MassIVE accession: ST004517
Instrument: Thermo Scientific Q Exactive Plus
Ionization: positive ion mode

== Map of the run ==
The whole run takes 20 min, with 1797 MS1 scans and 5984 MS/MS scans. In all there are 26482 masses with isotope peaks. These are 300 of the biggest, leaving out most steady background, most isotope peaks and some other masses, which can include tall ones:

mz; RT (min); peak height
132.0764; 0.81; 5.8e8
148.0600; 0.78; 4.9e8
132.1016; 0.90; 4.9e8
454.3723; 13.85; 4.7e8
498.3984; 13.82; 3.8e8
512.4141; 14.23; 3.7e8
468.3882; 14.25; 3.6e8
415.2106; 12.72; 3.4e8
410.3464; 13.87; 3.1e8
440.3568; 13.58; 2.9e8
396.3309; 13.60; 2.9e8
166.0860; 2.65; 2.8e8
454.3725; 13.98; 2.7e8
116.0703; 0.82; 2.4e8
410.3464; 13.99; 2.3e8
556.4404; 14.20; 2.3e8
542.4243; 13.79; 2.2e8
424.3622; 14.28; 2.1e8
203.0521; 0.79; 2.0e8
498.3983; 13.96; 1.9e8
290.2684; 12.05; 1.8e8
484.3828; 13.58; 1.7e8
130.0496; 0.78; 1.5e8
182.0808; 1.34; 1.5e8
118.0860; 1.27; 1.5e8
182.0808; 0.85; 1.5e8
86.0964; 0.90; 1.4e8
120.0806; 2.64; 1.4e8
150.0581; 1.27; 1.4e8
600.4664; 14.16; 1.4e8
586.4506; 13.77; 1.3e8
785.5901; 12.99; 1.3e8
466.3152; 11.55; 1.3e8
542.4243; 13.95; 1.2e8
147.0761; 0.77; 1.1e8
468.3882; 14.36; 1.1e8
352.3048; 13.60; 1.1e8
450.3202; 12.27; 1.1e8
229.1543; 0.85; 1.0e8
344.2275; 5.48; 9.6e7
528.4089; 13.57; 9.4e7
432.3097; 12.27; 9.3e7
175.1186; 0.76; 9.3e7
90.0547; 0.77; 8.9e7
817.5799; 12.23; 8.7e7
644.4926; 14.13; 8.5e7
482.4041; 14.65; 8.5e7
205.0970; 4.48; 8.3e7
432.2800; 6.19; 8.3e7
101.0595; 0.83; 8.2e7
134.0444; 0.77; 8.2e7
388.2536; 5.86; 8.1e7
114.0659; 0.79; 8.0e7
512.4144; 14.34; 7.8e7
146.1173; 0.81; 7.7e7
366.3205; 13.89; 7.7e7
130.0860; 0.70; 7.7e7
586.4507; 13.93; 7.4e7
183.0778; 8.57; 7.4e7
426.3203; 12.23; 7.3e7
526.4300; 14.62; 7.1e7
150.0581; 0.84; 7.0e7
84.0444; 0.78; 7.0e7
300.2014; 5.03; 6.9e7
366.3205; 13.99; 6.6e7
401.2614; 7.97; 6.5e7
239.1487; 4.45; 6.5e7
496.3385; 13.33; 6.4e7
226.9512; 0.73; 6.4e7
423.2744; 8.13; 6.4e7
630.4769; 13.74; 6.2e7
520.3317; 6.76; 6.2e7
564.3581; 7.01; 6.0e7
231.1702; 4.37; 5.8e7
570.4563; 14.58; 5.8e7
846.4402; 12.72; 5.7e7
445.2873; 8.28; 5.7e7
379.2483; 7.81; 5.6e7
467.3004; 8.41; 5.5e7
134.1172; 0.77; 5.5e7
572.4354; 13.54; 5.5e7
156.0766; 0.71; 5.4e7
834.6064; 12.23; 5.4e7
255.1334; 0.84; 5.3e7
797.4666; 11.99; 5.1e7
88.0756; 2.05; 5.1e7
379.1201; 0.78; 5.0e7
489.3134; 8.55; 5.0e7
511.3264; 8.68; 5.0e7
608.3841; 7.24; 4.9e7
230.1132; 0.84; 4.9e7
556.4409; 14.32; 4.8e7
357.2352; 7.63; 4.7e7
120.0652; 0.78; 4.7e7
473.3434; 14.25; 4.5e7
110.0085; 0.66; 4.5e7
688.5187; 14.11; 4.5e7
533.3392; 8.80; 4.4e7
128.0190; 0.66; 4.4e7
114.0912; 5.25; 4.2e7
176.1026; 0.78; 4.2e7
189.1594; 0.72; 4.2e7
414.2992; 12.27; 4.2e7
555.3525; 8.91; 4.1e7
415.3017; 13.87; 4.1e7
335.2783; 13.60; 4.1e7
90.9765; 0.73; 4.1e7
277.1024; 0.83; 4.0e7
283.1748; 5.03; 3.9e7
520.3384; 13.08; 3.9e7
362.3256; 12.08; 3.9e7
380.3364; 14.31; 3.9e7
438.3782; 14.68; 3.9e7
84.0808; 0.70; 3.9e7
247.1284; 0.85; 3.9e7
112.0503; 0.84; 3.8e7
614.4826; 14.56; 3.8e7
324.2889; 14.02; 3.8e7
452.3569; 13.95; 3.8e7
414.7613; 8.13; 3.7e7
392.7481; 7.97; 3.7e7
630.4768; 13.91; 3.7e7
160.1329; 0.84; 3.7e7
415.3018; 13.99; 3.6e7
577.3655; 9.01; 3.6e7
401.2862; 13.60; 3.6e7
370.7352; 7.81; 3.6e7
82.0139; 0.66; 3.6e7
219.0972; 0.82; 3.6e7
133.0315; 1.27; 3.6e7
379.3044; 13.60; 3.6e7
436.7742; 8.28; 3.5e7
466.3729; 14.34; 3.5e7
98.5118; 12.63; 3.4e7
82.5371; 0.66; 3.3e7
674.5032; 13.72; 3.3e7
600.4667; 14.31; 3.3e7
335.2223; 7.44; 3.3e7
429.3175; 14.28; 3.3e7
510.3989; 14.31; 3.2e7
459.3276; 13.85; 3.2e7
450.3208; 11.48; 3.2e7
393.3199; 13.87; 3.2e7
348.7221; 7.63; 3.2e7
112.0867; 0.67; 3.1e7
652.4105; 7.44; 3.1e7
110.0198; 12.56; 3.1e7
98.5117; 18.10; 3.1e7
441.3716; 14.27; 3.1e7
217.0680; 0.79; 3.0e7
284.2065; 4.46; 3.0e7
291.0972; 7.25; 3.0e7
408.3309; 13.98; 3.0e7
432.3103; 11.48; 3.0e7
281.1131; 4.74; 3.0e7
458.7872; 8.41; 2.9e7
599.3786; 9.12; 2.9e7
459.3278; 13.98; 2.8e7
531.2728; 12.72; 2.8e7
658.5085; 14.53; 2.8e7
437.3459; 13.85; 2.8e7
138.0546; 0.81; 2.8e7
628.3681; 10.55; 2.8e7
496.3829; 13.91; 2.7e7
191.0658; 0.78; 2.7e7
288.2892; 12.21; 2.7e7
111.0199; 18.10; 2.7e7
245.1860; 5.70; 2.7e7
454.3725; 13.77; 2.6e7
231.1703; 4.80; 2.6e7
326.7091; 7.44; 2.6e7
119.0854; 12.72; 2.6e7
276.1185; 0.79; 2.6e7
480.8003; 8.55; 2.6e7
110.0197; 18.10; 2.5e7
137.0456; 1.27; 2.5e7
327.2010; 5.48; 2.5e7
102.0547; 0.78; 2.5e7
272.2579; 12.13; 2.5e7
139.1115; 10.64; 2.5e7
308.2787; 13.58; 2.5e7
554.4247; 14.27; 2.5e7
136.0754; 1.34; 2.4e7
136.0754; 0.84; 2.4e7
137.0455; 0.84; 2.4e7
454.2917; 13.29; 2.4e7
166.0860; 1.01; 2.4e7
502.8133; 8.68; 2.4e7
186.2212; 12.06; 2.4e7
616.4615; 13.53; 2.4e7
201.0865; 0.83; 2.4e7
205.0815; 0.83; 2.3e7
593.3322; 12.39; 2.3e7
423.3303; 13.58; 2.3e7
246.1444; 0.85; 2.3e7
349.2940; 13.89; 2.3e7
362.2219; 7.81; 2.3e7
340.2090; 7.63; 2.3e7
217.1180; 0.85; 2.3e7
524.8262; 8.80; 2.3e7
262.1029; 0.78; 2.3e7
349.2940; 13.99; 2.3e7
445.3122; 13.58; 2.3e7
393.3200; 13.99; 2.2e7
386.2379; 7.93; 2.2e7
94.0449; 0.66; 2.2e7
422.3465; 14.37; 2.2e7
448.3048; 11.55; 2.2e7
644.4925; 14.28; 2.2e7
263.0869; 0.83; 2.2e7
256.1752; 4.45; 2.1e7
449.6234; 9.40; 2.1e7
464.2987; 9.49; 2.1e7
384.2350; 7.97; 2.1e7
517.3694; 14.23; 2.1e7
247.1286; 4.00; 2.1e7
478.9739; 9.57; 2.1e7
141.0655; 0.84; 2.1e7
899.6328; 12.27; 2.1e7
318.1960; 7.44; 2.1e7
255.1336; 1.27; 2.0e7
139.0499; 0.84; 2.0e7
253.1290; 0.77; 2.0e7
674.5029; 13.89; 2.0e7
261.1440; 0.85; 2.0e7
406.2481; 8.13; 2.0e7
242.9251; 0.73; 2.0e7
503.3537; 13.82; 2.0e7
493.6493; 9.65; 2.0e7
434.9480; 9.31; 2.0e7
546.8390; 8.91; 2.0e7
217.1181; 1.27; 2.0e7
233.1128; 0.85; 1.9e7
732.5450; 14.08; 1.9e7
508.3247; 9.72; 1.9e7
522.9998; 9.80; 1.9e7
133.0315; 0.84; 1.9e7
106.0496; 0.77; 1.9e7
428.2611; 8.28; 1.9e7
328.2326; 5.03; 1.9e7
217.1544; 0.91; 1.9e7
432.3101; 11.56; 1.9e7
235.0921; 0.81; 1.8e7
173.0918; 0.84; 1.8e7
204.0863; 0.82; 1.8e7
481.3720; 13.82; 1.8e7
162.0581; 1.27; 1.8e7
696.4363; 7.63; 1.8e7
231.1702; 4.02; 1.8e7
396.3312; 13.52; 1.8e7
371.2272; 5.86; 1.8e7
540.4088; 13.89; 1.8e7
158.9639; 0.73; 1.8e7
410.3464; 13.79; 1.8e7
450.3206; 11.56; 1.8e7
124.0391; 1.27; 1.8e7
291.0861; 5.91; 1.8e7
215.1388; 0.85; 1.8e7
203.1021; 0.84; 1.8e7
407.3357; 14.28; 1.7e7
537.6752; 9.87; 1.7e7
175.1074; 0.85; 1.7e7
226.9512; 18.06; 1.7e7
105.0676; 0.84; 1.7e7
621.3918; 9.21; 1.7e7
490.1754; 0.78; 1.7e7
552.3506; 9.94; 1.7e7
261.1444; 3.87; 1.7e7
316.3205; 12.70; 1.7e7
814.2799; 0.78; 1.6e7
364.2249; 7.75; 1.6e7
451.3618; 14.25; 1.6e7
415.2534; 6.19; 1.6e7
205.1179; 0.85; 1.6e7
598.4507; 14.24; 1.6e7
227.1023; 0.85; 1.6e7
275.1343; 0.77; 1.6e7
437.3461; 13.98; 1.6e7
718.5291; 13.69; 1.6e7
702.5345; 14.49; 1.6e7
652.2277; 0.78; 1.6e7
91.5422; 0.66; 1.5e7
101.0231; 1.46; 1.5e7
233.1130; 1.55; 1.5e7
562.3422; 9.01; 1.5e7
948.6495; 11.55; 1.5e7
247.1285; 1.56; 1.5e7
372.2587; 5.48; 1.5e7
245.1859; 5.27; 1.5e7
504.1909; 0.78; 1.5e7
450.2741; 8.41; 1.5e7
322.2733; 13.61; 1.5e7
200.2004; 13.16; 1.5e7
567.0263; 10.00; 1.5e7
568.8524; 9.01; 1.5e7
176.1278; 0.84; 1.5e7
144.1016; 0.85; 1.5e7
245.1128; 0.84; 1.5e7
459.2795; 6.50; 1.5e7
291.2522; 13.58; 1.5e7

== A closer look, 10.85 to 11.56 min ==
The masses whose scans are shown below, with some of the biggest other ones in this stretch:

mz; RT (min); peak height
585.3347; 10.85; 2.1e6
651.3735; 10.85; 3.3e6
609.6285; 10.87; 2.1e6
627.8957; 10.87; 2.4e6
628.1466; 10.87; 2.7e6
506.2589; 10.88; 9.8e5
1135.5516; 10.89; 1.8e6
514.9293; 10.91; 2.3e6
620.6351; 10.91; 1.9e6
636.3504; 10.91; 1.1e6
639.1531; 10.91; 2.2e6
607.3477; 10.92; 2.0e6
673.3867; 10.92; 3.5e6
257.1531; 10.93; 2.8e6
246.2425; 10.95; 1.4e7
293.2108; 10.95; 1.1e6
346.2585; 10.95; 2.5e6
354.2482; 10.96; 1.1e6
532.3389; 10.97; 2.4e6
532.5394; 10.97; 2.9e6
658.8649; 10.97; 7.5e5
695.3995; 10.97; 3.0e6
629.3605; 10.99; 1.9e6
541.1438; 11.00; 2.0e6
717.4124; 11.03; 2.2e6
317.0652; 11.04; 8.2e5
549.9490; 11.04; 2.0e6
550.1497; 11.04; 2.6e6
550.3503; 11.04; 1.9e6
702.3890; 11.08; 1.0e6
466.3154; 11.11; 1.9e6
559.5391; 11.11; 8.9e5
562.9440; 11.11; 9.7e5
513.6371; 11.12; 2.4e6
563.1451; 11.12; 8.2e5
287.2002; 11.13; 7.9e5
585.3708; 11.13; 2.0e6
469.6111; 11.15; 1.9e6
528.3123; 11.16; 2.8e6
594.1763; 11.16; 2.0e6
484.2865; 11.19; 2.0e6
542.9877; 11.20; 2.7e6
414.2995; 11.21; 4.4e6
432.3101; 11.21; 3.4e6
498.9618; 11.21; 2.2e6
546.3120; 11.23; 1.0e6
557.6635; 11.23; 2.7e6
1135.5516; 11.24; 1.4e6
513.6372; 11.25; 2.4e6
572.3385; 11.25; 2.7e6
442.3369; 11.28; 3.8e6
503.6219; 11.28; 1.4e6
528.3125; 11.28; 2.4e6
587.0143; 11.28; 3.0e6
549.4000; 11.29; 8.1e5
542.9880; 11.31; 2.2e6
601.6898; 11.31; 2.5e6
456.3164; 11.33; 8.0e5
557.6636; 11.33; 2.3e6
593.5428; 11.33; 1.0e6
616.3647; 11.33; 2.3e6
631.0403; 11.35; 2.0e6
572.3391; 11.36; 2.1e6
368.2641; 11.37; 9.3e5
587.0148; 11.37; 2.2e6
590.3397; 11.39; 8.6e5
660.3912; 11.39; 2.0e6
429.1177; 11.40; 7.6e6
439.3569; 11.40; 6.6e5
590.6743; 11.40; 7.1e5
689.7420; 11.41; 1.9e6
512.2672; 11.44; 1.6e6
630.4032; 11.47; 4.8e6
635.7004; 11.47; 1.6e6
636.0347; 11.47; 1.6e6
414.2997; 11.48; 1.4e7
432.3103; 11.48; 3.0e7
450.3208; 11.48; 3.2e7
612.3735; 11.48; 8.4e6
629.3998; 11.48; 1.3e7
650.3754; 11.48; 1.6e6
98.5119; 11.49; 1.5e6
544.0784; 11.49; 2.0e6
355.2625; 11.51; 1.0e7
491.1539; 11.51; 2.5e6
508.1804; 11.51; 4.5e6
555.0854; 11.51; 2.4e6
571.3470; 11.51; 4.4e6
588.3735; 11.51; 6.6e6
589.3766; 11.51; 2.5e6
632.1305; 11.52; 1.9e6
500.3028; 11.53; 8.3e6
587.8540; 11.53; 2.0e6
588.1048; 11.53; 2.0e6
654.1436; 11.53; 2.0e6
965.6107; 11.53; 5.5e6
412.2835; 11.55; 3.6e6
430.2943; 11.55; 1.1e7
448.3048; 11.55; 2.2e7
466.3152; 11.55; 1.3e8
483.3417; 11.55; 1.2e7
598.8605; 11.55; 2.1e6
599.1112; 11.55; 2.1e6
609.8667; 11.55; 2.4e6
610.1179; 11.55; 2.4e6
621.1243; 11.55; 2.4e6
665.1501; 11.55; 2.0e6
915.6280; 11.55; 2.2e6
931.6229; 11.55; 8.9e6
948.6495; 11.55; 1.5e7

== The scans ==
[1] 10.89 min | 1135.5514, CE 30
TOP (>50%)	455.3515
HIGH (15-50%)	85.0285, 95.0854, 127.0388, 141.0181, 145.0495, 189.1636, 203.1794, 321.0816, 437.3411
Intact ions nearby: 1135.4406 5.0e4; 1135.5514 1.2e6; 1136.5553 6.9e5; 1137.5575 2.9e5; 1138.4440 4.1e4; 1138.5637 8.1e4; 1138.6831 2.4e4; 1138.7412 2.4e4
C54H87O25+; most likely C54H86O25 as [M+H]+. No structure assigned.
Peaks:
455.3515 = C30H47O3+
437.3411 = C30H45O2+
321.0816 = C12H17O10+
203.1794 = C15H23+
189.1636 = C14H21+
145.0495 = C6H9O4+
141.0181 = C6H5O4+
127.0388 = C6H7O3+
95.0854 = C7H11+
85.0285 = C4H5O2+

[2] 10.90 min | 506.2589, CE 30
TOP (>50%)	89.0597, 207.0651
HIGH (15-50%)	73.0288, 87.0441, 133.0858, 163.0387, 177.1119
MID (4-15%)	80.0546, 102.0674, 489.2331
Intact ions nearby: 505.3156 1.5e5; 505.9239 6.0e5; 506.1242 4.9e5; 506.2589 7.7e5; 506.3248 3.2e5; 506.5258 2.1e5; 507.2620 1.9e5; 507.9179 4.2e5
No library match. No confident formula. Small ions: 89.0597 C4H9O2+, 87.0441 C4H7O2+, 73.0288 C3H5O2+. Commonly read as 89.0597 (polyethylene glycol unit), though other structures fit. The spectrum may be mixed.

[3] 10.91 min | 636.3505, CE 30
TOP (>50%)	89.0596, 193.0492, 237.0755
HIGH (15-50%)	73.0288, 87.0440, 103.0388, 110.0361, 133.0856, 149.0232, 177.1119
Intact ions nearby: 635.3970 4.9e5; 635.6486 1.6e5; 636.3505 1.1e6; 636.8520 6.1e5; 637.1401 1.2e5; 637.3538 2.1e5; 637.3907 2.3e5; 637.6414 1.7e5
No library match. No confident formula. Small ions: 103.0388 C4H7O3+, 89.0596 C4H9O2+, 87.0440 C4H7O2+, 73.0288 C3H5O2+. Commonly read as 89.0596 (polyethylene glycol unit), though other structures fit.

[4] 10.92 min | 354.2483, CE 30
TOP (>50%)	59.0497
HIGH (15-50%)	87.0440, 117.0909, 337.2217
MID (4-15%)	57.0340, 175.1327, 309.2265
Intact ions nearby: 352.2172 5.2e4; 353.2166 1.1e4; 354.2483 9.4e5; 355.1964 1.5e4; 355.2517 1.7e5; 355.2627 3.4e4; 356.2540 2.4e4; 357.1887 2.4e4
C16H36NO7+; most likely C16H32O7 as [M+NH4]+. No structure assigned.
Peaks:
337.2217 = C16H33O7+ loss of NH3
309.2265 = C15H33O6+ loss of CH3NO
175.1327 = C9H19O3+ loss of C7H17NO4
117.0909 = C6H13O2+
87.0440 = C4H7O2+
59.0497 = C3H7O+
57.0340 = C3H5O+
Candidates for C16H32O7 [M+NH4]+, with the chance of each:
CC(O)COC(C)COC(C)COC(C)COC(C)COC=O (in silico): 11%
CC(COC(C)COC(C)COC(C)COC(C)CO)OC=O (in silico): 5%
none of these: 84%

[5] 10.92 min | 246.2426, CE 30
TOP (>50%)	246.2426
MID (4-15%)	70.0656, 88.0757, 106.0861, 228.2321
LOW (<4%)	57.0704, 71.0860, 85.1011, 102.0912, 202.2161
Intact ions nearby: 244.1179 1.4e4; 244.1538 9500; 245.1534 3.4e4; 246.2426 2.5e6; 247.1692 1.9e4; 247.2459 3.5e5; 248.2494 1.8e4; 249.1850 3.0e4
Composition C14H32NO2+; not identified further.
Peaks:
246.2426 = C14H32NO2+ precursor
228.2321 = C14H30NO+ loss of H2O
202.2161 = C12H28NO+ loss of C2H4O
85.1011 = C6H13+ loss of C8H19NO2
71.0860 = C5H11+ loss of C9H21NO2
57.0704 = C4H9+ loss of C10H23NO2

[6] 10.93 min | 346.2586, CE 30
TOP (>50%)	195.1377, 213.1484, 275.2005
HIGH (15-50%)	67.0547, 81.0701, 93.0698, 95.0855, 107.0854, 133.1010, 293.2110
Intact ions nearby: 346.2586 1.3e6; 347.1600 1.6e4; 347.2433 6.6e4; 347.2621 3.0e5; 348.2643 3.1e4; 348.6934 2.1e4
C18H36NO5+; most likely C18H32O5 as [M+NH4]+. No structure assigned.
Peaks:
293.2110 = C18H29O3+ loss of 2 H2O + NH3
275.2005 = C18H27O2+
213.1484 = C12H21O3+ loss of C6H15NO2
107.0854 = C8H11+
95.0855 = C7H11+
93.0698 = C7H9+
81.0701 = C6H9+
67.0547 = C5H7+

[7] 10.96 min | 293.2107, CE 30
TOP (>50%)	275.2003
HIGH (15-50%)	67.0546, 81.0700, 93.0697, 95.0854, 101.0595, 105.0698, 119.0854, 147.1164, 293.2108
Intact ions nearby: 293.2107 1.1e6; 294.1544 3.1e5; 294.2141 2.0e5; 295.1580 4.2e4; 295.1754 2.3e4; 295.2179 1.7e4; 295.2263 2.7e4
Comes out with scan 6, and together they fit one molecule, C18H32O5, as [M+NH4]+ there and [M+H-2H2O]+ here. The ion is then C18H29O3+.
Peaks:
293.2108 = C18H29O3+ precursor
275.2003 = C18H27O2+ loss of H2O
147.1164 = C11H15+ loss of C7H14O3
119.0854 = C9H11+ loss of C9H18O3
105.0698 = C8H9+ loss of C10H20O3
101.0595 = C5H9O2+ loss of C13H20O
95.0854 = C7H11+ loss of C11H18O3
93.0697 = C7H9+
81.0700 = C6H9+
67.0546 = C5H7+

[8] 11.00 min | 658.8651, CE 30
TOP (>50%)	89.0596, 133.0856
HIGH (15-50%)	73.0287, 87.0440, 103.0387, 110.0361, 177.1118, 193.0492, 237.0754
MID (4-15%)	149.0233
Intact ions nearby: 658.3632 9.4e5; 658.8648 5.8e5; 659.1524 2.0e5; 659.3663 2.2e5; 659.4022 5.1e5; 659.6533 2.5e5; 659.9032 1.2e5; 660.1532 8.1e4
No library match. No confident formula. Small ions: 103.0387 C4H7O3+, 89.0596 C4H9O2+, 87.0440 C4H7O2+, 73.0287 C3H5O2+. Commonly read as 89.0596 (polyethylene glycol unit), though other structures fit. The spectrum may be mixed.

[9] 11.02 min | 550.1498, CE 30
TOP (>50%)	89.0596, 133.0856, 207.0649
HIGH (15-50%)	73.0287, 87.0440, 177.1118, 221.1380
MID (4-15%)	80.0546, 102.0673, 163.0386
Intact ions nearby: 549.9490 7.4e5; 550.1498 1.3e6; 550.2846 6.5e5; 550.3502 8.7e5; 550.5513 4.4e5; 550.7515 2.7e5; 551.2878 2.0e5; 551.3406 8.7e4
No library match. No confident formula. Small ions: 89.0596 C4H9O2+, 87.0440 C4H7O2+, 73.0287 C3H5O2+. Commonly read as 89.0596 (polyethylene glycol unit), though other structures fit. The spectrum may be mixed.

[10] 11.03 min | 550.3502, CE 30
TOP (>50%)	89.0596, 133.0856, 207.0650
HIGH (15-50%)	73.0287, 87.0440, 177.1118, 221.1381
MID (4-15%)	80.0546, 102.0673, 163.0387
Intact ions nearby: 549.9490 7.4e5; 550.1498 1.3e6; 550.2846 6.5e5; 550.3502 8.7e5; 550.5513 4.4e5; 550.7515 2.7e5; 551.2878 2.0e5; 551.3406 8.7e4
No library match. Tentative formulas, best first: C27H53NO8P+, score 0.64. If right, neutral C27H52NO8P, [M+H]+. Assuming C27H53NO8P+: peaks explained: 207.0650 C11H11O4+, 163.0387 C9H7O3+, 87.0440 C4H7O2+, 73.0287 C3H5O2+. The spectrum may be mixed.

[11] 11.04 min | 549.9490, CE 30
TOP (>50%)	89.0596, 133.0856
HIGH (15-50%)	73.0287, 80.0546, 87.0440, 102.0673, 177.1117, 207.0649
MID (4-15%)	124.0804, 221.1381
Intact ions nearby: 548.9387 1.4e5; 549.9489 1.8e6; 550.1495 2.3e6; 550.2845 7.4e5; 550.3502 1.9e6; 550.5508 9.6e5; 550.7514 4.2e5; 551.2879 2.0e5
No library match. No confident formula. Small ions: 89.0596 C4H9O2+, 87.0440 C4H7O2+, 73.0287 C3H5O2+. Commonly read as 89.0596 (polyethylene glycol unit), though other structures fit. The spectrum may be mixed.

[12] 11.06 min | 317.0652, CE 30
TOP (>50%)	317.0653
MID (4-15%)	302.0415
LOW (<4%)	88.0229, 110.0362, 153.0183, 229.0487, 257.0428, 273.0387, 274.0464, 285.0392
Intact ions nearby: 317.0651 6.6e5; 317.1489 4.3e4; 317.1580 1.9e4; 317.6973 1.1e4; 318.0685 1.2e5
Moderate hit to Isorhamnetin, c1cc(O)c(OC)cc1-c1oc2cc(O)cc(O)c2c(=O)c1O; C16H12O7 as [M+H]+. The formula is firmer than the structure. The spectrum does not separate it from Tamarixetin (COc1ccc(-c2oc3cc(O)cc(O)c3c(=O)c2O)cc1O). Belongs to Flavonoids.
Peaks:
317.0653 = C16H13O7+ precursor
302.0415 = C15H10O7+•
285.0392 = C15H9O6+ loss of CH4O
274.0464 = C14H10O6+•
273.0387 = C14H9O6+ loss of C2H4O
229.0487 = C13H9O4+ loss of C3H4O3
153.0183 = C7H5O4+ loss of C9H8O3

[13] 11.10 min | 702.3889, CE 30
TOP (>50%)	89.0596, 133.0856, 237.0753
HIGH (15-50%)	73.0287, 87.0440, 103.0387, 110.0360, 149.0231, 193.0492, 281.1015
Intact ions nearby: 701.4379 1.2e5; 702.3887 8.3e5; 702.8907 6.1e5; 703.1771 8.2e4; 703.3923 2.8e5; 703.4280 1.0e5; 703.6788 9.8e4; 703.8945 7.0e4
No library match. No confident formula. Small ions: 103.0387 C4H7O3+, 89.0596 C4H9O2+, 87.0440 C4H7O2+, 73.0287 C3H5O2+. Commonly read as 89.0596 (polyethylene glycol unit), though other structures fit.

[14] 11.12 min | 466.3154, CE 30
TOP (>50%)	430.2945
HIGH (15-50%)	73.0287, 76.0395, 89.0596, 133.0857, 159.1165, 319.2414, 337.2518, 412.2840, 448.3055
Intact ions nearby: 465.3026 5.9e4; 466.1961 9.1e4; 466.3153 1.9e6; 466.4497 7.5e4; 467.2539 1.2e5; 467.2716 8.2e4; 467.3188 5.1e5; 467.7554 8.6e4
[M+H]+ of C26H43NO6; best candidate, uncertain: glycohyocholic acid, CC(CCC(=O)NCC(=O)O)C1CCC2C3C(O)C(O)C4CC(O)CCC4(C)C3CCC12C. Class: Steroids and steroid derivatives.
Peaks:
448.3055 = C26H42NO5+ loss of H2O
430.2945 = C26H40NO4+ loss of 2 H2O
412.2840 = C26H38NO3+ loss of 3 H2O
337.2518 = C24H33O+
319.2414 = C24H31+
159.1165 = C12H15+
76.0395 = C2H6NO2+
73.0287 = C3H5O2+
Candidates for C26H43NO6 [M+H]+, with the chance of each:
glycohyocholic acid, CC(CCC(=O)NCC(=O)O)C1CCC2C3C(O)C(O)C4CC(O)CCC4(C)C3CCC12C: 66%
none of these: 34%

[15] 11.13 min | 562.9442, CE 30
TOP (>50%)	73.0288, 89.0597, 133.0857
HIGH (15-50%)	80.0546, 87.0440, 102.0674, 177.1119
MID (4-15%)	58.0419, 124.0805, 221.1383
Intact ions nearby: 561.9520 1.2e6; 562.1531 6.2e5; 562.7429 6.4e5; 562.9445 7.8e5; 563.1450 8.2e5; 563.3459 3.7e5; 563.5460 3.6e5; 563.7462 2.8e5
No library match. No confident formula. Small ions: 89.0597 C4H9O2+, 87.0440 C4H7O2+, 73.0288 C3H5O2+. Commonly read as 89.0597 (polyethylene glycol unit), though other structures fit. The spectrum may be mixed.

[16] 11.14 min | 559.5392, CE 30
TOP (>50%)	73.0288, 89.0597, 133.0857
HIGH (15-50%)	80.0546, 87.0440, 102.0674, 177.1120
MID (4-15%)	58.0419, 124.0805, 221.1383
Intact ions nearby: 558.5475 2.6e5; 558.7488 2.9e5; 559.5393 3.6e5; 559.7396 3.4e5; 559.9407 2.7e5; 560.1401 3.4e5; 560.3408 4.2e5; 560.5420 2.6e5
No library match. No confident formula. Small ions: 89.0597 C4H9O2+, 87.0440 C4H7O2+, 73.0288 C3H5O2+. Commonly read as 89.0597 (polyethylene glycol unit), though other structures fit. The spectrum may be mixed.

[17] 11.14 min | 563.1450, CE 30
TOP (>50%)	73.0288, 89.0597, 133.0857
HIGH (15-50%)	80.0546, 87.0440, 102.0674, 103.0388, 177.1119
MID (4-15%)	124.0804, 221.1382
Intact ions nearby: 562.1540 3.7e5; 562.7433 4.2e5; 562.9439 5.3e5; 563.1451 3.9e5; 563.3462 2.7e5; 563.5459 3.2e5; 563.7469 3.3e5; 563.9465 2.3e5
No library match. No confident formula. Small ions: 103.0388 C4H7O3+, 89.0597 C4H9O2+, 87.0440 C4H7O2+, 73.0288 C3H5O2+. Commonly read as 89.0597 (polyethylene glycol unit), though other structures fit. The spectrum may be mixed.

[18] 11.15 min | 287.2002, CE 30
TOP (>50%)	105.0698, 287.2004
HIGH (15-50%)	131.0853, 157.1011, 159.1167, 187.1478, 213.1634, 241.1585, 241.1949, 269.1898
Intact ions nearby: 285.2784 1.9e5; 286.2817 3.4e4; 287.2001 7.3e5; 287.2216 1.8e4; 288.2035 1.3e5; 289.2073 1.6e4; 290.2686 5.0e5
Composition C19H27O2+; not identified further.
Peaks:
287.2004 = C19H27O2+ precursor
269.1898 = C19H25O+ loss of H2O
241.1949 = C18H25+ loss of CH2O2
241.1585 = C17H21O+ loss of C2H6O
213.1634 = C16H21+ loss of C3H6O2
187.1478 = C14H19+ loss of C5H8O2
159.1167 = C12H15+ loss of C7H12O2
157.1011 = C12H13+ loss of C7H14O2
131.0853 = C10H11+ loss of C9H16O2
105.0698 = C8H9+ loss of C11H18O2

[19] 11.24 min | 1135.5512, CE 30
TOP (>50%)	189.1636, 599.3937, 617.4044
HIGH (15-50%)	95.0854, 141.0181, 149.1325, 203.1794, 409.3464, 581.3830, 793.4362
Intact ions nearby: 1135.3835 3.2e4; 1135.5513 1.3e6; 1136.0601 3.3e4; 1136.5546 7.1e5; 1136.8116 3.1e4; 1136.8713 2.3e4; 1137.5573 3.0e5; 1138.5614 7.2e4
Composition C54H87O25+; not identified further.
Peaks:
793.4362 = C42H65O14+
409.3464 = C29H45O+
203.1794 = C15H23+
189.1636 = C14H21+
149.1325 = C11H17+
141.0181 = C6H5O4+
95.0854 = C7H11+

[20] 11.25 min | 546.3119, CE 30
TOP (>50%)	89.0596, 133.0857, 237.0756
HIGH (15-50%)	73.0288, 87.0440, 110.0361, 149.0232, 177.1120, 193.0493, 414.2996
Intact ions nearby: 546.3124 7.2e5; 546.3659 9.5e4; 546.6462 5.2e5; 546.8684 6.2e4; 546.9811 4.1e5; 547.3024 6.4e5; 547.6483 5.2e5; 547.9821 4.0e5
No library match. No confident formula. Small ions: 89.0596 C4H9O2+, 87.0440 C4H7O2+, 73.0288 C3H5O2+. Commonly read as 89.0596 (polyethylene glycol unit), though other structures fit. The spectrum may be mixed.

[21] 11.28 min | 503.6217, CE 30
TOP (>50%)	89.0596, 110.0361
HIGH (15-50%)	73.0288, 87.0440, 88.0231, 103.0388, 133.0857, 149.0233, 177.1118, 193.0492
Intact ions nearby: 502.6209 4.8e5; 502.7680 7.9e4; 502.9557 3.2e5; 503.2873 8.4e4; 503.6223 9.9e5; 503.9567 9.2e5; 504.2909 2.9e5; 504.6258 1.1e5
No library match. No confident formula. Small ions: 103.0388 C4H7O3+, 89.0596 C4H9O2+, 87.0440 C4H7O2+, 73.0288 C3H5O2+. Commonly read as 89.0596 (polyethylene glycol unit), though other structures fit. The spectrum may be mixed.

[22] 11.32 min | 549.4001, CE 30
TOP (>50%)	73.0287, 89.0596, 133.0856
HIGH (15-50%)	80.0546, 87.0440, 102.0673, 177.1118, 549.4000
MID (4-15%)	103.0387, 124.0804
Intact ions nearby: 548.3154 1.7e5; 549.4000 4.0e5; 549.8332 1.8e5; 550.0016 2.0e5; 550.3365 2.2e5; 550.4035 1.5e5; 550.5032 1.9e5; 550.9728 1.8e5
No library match. Tentative formulas, best first: C29H57O9+, score 0.46. Small ions: 103.0387 C4H7O3+, 89.0596 C4H9O2+, 87.0440 C4H7O2+, 73.0287 C3H5O2+. Commonly read as 89.0596 (polyethylene glycol unit), though other structures fit. The spectrum may be mixed.

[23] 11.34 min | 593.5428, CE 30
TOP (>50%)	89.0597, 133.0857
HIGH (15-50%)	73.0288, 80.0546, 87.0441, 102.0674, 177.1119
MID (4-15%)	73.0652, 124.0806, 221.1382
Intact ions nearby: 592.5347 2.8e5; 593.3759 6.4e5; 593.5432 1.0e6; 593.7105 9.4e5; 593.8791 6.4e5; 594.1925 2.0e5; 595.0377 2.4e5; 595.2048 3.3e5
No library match. No confident formula. Small ions: 89.0597 C4H9O2+, 87.0441 C4H7O2+, 73.0652 C4H9O+, 73.0288 C3H5O2+. Commonly read as 89.0597 (polyethylene glycol unit), though other structures fit. The spectrum may be mixed.

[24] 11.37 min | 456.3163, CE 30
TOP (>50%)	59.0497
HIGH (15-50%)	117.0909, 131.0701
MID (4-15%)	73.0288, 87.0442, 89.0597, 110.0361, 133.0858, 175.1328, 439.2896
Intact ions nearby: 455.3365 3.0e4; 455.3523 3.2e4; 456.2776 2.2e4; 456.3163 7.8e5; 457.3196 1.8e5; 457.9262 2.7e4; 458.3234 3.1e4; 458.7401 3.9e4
C21H46NO9+; most likely C21H42O9 as [M+NH4]+. No structure assigned.
Peaks:
439.2896 = C21H43O9+ loss of NH3
175.1328 = C9H19O3+
131.0701 = C6H11O3+
117.0909 = C6H13O2+
110.0361 = C6H6O2+•
89.0597 = C4H9O2+
87.0442 = C4H7O2+
73.0288 = C3H5O2+
59.0497 = C3H7O+
Candidates for C21H42O9 [M+NH4]+, with the chance of each:
CC(O)COC(C)COC(C)COC(C)COC(C)COC(C)COCCC(=O)O: 8%
CC(O)COC(C)COC(C)COC(C)COC(C)COC(C)COC(C)C(=O)O (in silico): 6%
none of these: 86%

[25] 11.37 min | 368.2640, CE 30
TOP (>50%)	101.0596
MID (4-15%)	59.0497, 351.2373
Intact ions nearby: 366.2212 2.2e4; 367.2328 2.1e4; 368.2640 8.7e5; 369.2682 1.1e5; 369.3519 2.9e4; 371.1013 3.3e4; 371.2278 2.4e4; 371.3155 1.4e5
C17H38NO7+; most likely C17H34O7 as [M+NH4]+. No structure assigned.
Peaks:
351.2373 = C17H35O7+ loss of NH3
101.0596 = C5H9O2+
59.0497 = C3H7O+
Candidates for C17H34O7 [M+NH4]+, with the chance of each:
CC(=O)OCC(C)OCC(C)OCC(C)OCC(C)OCC(C)O (in silico): 8%
CC(=O)OCCCOCCCOCCCOCCCOCCCO (in silico): 5%
CC(=O)OC(C)COC(C)COC(C)COC(C)COC(C)CO (in silico): 3%
none of these: 84%

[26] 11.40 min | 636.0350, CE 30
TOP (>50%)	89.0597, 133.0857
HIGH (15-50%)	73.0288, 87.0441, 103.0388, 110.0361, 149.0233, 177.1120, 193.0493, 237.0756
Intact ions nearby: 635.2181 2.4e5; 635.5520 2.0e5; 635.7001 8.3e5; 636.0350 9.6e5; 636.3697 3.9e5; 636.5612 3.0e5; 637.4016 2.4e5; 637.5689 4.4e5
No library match. Tentative formulas, best first: C18H24NO20P2+, score 0.26. Small ions: 103.0388 C4H7O3+, 89.0597 C4H9O2+, 87.0441 C4H7O2+, 73.0288 C3H5O2+. Commonly read as 89.0597 (polyethylene glycol unit), though other structures fit. The spectrum may be mixed.

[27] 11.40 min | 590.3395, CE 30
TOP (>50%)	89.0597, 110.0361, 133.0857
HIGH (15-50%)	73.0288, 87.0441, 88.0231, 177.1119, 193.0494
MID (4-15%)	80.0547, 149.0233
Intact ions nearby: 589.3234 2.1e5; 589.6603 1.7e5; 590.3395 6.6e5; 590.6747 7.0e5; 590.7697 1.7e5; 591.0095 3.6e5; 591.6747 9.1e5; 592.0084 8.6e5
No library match. No confident formula. Small ions: 89.0597 C4H9O2+, 87.0441 C4H7O2+, 73.0288 C3H5O2+. Commonly read as 89.0597 (polyethylene glycol unit), though other structures fit. The spectrum may be mixed.

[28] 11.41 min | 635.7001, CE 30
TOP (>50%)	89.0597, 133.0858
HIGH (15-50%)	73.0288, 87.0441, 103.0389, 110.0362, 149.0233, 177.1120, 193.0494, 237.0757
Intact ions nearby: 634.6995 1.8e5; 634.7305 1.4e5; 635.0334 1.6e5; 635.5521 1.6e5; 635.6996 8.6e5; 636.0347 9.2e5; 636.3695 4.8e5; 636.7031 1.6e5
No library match. No confident formula. Small ions: 103.0389 C4H7O3+, 89.0597 C4H9O2+, 87.0441 C4H7O2+, 73.0288 C3H5O2+. Commonly read as 89.0597 (polyethylene glycol unit), though other structures fit. The spectrum may be mixed.

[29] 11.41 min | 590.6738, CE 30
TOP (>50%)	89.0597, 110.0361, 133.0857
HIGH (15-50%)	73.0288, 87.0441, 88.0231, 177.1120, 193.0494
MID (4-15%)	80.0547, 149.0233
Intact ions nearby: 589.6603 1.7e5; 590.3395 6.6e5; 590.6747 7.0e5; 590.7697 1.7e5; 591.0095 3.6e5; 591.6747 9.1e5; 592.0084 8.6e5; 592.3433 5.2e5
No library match. No confident formula. Small ions: 89.0597 C4H9O2+, 87.0441 C4H7O2+, 73.0288 C3H5O2+. Commonly read as 89.0597 (polyethylene glycol unit), though other structures fit. The spectrum may be mixed.

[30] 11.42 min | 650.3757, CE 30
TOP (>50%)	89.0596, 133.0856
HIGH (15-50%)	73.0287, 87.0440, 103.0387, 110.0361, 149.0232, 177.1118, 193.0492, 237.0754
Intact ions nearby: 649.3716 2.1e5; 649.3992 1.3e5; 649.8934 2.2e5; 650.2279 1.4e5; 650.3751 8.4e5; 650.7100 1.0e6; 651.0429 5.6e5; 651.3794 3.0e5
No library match. No confident formula. Small ions: 103.0387 C4H7O3+, 89.0596 C4H9O2+, 87.0440 C4H7O2+, 73.0287 C3H5O2+. Commonly read as 89.0596 (polyethylene glycol unit), though other structures fit. The spectrum may be mixed.

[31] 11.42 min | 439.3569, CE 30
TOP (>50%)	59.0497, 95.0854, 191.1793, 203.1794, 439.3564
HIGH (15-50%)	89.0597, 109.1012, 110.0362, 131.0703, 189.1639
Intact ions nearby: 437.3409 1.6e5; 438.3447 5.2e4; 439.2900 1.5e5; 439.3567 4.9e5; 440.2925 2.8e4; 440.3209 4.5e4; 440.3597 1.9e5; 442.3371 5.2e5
Composition C30H47O2+; not identified further.
Peaks:
439.3564 = C30H47O2+ precursor
203.1794 = C15H23+
191.1793 = C14H23+
189.1639 = C14H21+
110.0362 = C6H6O2+•
109.1012 = C8H13+
95.0854 = C7H11+
59.0497 = C3H7O+

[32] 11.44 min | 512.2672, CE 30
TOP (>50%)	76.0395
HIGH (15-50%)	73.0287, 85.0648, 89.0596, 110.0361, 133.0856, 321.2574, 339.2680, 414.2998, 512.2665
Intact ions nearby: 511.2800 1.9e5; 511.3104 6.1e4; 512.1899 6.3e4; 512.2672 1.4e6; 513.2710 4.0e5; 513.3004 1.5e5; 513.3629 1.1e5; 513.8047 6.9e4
Composition C26H42NO7S+; not identified further. Class: Steroids and steroid derivatives.
Peaks:
512.2665 = C26H42NO7S+ precursor
414.2998 = C26H40NO3+ loss of H2O4S
339.2680 = C24H35O+ loss of C2H7NO6S
321.2574 = C24H33+
110.0361 = C6H6O2+•
85.0648 = C5H9O+
76.0395 = C2H6NO2+
73.0287 = C3H5O2+
Candidates, with the chance of each:
CC(CCC(=O)NCC(=O)O)C1CCC2C3CC=C4CC(OS(=O)(=O)O)CCC4(C)C3CCC12C as [M+H]+: 12%
CC(CCC(=O)NCC(=O)O)C1CCC2C3C(O)CC4CC(OS(=O)(=O)O)CCC4(C)C3CCC12C as [M+H-H2O]+: 4%
none of these: 84%

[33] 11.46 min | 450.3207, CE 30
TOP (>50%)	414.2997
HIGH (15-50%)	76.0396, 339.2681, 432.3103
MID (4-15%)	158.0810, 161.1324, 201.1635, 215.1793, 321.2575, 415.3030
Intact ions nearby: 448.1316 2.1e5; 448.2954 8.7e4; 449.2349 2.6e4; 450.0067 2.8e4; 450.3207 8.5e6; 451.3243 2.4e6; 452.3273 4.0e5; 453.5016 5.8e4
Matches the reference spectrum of Glycoursodeoxycholic acid. Formula C26H43NO5, ion [M+H]+, structure C1CC2(C)C(C(C)CCC(=O)NCC(=O)O)CCC2C2C(O)CC3CC(O)CCC3(C)C12. Could also be glycodeoxycholic acid (CC(CCC(=O)NCC(=O)O)C1CCC2C3CCC4CC(O)CCC4(C)C3CC(O)C12C). Class: Steroids and steroid derivatives.
Peaks:
432.3103 = C26H42NO4+ loss of H2O
414.2997 = C26H40NO3+ loss of 2 H2O
339.2681 = C24H35O+
321.2575 = C24H33+
215.1793 = C16H23+
201.1635 = C15H21+
161.1324 = C12H17+
158.0810 = C7H12NO3+
76.0396 = C2H6NO2+

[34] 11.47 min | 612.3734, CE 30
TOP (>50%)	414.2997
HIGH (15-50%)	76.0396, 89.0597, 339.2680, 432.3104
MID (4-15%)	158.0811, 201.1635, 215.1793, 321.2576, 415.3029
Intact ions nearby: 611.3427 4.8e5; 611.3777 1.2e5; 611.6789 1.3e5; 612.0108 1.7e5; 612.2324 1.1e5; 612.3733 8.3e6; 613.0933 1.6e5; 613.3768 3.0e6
C32H54NO10+; most likely C32H53NO10 as [M+H]+. No structure assigned. Class: Steroids and steroid derivatives.
Peaks:
432.3104 = C26H42NO4+ loss of C6H12O6
414.2997 = C26H40NO3+ loss of C6H14O7
339.2680 = C24H35O+
321.2576 = C24H33+
215.1793 = C16H23+
201.1635 = C15H21+
158.0811 = C7H12NO3+
89.0597 = C4H9O2+
76.0396 = C2H6NO2+
Candidates for C32H53NO10 [M+H]+, with the chance of each:
CC(CCC(=O)NCC(=O)O)C1CCC2C3C(O)CC4CC(OC5OC(CO)C(O)C(O)C5O)CCC4(C)C3CCC12C (in silico): 8%
CC(CCC(=O)NCC(=O)O)C1CCC2C3CCC4CC(OC5OC(CO)C(O)C(O)C5O)CCC4(C)C3CC(O)C12C: 5%
none of these: 87%

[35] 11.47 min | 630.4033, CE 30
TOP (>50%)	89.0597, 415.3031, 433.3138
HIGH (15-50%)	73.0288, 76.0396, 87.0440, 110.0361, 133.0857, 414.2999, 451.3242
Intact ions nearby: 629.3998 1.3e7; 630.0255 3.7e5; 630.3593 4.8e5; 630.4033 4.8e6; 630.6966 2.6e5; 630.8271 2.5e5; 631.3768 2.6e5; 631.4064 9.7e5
Ion formula probably C32H57N2O10+. The selected precursor is its M+1 isotope peak.

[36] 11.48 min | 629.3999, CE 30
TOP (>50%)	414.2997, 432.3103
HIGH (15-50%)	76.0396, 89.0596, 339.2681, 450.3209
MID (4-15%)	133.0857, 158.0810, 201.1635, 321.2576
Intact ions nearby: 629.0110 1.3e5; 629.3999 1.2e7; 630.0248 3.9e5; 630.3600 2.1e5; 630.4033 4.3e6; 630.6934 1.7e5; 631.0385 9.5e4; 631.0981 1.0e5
Appears at about the same time as scan 34, and the two masses fit one molecule, C32H53NO10, as [M+H]+ there and [M+NH4]+ here. So this ion is probably C32H57N2O10+.
Peaks:
450.3209 = C26H44NO5+ loss of C6H13NO5
432.3103 = C26H42NO4+ loss of C6H15NO6
339.2681 = C24H35O+
321.2576 = C24H33+
201.1635 = C15H21+
158.0810 = C7H12NO3+
89.0596 = C4H9O2+
76.0396 = C2H6NO2+
Candidates for C32H53NO10 [M+NH4]+, with the chance of each:
CC(CCC(=O)NCC(=O)O)C1CCC2C3C(O)CC4CC(OC5OC(CO)C(O)C(O)C5O)CCC4(C)C3CCC12C (in silico): 8%
CC(CCC(=O)NCC(=O)O)C1CCC2C3CCC4CC(OC5OC(CO)C(O)C(O)C5O)CCC4(C)C3CC(O)C12C: 3%
CC(CCC(=O)NCC(=O)O)C1CCC2C3C(OC4OC(CO)C(O)C(O)C4O)CC4CC(O)CCC4(C)C3CCC12C (in silico): 3%
none of these: 86%

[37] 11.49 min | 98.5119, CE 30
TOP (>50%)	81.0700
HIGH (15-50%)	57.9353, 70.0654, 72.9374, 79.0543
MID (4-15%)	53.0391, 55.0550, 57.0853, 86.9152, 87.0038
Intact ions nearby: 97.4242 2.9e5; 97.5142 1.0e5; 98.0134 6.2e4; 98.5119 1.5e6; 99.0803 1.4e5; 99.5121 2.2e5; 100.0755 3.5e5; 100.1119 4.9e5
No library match. No confident formula.

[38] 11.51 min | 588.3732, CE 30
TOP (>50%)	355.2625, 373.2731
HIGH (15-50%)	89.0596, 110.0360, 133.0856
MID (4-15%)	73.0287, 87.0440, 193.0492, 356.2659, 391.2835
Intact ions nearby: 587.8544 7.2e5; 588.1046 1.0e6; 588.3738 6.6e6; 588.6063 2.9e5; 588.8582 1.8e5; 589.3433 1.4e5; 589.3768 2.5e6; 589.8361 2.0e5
Composition C30H54NO10+; not identified further. Some main peaks are unassigned, so the spectrum may be mixed.

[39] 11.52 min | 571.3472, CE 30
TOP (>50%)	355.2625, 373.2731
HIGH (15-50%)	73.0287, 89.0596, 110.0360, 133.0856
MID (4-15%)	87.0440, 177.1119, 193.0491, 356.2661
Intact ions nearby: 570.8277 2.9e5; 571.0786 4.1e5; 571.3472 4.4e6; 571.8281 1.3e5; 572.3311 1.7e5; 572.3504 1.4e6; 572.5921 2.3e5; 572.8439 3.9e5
C30H51O10+; most likely C30H50O10 as [M+H]+. No structure assigned. Class: Steroids and steroid derivatives.
Peaks:
373.2731 = C24H37O3+ loss of C6H14O7
193.0491 = C10H9O4+
177.1119 = C8H17O4+
110.0360 = C6H6O2+•
89.0596 = C4H9O2+
87.0440 = C4H7O2+
73.0287 = C3H5O2+
Candidates for C30H50O10 [M+H]+, with the chance of each:
CC(CCC(=O)O)C1CCC2C3C(O)CC4CC(OC5OC(CO)C(O)C(O)C5O)CCC4(C)C3CC(O)C12C: 44%
beta-galactosyl-cholate, CC(CCC(=O)OC1OC(CO)C(O)C(O)C1O)C1CCC2C3C(O)CC4CC(O)CCC4(C)C3CC(O)C12C: 4%
none of these: 52%

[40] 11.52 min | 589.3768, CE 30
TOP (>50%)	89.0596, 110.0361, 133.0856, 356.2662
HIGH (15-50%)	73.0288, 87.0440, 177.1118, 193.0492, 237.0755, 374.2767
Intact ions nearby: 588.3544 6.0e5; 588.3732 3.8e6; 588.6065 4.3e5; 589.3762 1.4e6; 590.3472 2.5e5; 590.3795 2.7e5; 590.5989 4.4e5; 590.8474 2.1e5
C30H54NO10+; most likely C30H50O10 as [M+NH4]+. No structure assigned. The selected precursor is its M+1 isotope peak.

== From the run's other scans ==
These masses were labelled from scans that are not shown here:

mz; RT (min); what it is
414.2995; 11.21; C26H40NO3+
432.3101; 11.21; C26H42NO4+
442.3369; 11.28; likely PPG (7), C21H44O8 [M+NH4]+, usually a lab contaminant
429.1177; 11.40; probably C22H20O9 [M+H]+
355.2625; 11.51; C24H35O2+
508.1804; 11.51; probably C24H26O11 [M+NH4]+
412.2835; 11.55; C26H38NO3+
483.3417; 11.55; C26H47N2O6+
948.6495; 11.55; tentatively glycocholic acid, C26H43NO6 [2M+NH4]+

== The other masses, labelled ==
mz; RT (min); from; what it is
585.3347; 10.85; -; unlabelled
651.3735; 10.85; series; probably an ethoxylated polymer, one of a series with steps of C2H4O
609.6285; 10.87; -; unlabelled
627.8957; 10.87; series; probably an ethoxylated polymer, one of a series with steps of C2H4O
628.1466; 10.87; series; probably an ethoxylated polymer, one of a series with steps of C2H4O
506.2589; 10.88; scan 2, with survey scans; probably an isotope peak of 505.9235
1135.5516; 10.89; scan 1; probably C54H86O25 [M+H]+
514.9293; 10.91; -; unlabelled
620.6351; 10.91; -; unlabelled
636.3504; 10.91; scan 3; unlabelled
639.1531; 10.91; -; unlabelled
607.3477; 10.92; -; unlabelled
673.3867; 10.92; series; probably an ethoxylated polymer, one of a series with steps of C2H4O
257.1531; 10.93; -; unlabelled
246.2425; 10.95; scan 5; C14H32NO2+
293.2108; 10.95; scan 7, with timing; probably [M+H-2H2O]+ of the molecule that gives 346.2585 (C18H32O5)
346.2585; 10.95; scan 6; probably C18H32O5 [M+NH4]+
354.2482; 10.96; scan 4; probably C16H32O7 [M+NH4]+
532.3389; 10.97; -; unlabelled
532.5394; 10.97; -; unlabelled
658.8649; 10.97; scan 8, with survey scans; probably an isotope peak of 658.3632
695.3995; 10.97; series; probably an ethoxylated polymer, one of a series with steps of C2H4O
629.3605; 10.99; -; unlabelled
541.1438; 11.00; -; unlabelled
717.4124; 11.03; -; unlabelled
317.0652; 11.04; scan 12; tentatively Isorhamnetin or an isomer, C16H12O7 [M+H]+
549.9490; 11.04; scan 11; unlabelled
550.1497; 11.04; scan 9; unlabelled
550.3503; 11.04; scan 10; unlabelled
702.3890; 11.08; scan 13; unlabelled
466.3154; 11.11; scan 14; tentatively glycohyocholic acid, C26H43NO6 [M+H]+
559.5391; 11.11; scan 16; unlabelled
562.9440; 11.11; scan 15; unlabelled
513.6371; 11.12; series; probably an ethoxylated polymer, one of a series with steps of C2H4O
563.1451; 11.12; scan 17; unlabelled
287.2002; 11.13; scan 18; C19H27O2+
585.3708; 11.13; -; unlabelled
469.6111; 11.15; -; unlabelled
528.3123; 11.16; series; probably an ethoxylated polymer, one of a series with steps of C2H4O
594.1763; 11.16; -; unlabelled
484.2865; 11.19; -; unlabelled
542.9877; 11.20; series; probably an ethoxylated polymer, one of a series with steps of C2H4O
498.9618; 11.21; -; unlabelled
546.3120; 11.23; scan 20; unlabelled
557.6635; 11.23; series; probably an ethoxylated polymer, one of a series with steps of C2H4O
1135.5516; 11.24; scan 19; C54H87O25+
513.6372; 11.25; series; probably an ethoxylated polymer, one of a series with steps of C2H4O
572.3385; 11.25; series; probably an ethoxylated polymer, one of a series with steps of C2H4O
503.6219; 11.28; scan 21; unlabelled
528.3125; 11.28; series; probably an ethoxylated polymer, one of a series with steps of C2H4O
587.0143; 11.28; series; probably an ethoxylated polymer, one of a series with steps of C2H4O
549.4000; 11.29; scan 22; unlabelled
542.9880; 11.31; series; probably an ethoxylated polymer, one of a series with steps of C2H4O
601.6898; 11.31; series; probably an ethoxylated polymer, one of a series with steps of C2H4O
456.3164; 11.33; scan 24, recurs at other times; probably C21H42O9 [M+NH4]+ (perhaps background, or a peak's tail)
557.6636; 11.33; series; probably an ethoxylated polymer, one of a series with steps of C2H4O
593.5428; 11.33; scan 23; unlabelled
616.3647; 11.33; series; probably an ethoxylated polymer, one of a series with steps of C2H4O
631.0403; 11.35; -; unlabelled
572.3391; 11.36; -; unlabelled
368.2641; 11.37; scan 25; probably C17H34O7 [M+NH4]+
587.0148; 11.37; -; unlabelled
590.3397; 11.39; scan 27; unlabelled
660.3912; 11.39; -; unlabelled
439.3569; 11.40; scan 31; C30H47O2+
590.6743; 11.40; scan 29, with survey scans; probably an isotope peak of 590.3397
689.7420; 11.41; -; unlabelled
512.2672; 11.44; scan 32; C26H42NO7S+
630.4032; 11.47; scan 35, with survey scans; probably an isotope peak of 629.3998
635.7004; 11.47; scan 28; unlabelled
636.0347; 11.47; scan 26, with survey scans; probably an isotope peak of 635.7004
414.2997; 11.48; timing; probably [M+H-2H2O]+ of the molecule that gives 450.3208 (putatively Glycoursodeoxycholic acid or an isomer)
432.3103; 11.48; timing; probably [M+H-H2O]+ of the molecule that gives 450.3208 (putatively Glycoursodeoxycholic acid or an isomer)
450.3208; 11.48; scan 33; putatively Glycoursodeoxycholic acid or an isomer, C26H43NO5 [M+H]+
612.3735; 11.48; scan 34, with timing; probably [M+H]+ of the molecule that gives 629.3998 (C32H53NO10)
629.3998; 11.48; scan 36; probably C32H53NO10 [M+NH4]+
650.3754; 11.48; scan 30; unlabelled
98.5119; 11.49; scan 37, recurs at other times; unlabelled (perhaps background, or a peak's tail)
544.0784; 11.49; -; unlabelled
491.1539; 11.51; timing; probably [M+H]+ of the molecule that gives 508.1804 (C24H26O11)
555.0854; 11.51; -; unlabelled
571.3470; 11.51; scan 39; probably C30H50O10 [M+H]+
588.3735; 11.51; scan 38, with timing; probably [M+NH4]+ of the molecule that gives 571.3470 (C30H50O10)
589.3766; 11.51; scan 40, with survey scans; probably an isotope peak of 588.3735
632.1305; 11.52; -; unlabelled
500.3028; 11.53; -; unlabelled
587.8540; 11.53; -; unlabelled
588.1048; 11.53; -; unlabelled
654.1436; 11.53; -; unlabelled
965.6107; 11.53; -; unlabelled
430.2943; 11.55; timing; probably [M+H-2H2O]+ of the molecule that gives 948.6495 (tentatively glycocholic acid)
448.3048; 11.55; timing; probably [M+H-H2O]+ of the molecule that gives 948.6495 (tentatively glycocholic acid)
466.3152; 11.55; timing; probably [M+H]+ of the molecule that gives 948.6495 (tentatively glycocholic acid)
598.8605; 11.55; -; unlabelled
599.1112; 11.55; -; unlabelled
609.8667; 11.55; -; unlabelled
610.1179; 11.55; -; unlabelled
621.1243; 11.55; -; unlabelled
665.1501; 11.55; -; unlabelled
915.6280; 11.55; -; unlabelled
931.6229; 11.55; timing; probably [2M+H]+ of the molecule that gives 948.6495 (tentatively glycocholic acid)

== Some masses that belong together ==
- At 10.95 min, 2 masses probably come from one molecule, C18H32O5: 346.2585 [M+NH4]+ and 293.2108 [M+H-2H2O]+.
- At 11.48 min, 3 masses probably come from one molecule, putatively Glycoursodeoxycholic acid or an isomer (C26H43NO5): 450.3208 [M+H]+, 432.3103 [M+H-H2O]+ and 414.2997 [M+H-2H2O]+.
- At 11.48 min, 2 masses probably come from one molecule, C32H53NO10: 629.3998 [M+NH4]+ and 612.3735 [M+H]+.
- At 11.51 min, 2 masses probably come from one molecule, C30H50O10: 571.3470 [M+H]+ and 588.3735 [M+NH4]+.
- At 11.51 min, 2 masses probably come from one molecule, C24H26O11: 508.1804 [M+NH4]+ and 491.1539 [M+H]+.
- At 11.55 min, 5 masses probably come from one molecule, tentatively glycocholic acid (C26H43NO6): 948.6495 [2M+NH4]+, 466.3152 [M+H]+, 448.3048 [M+H-H2O]+, 430.2943 [M+H-2H2O]+ and 931.6229 [2M+H]+.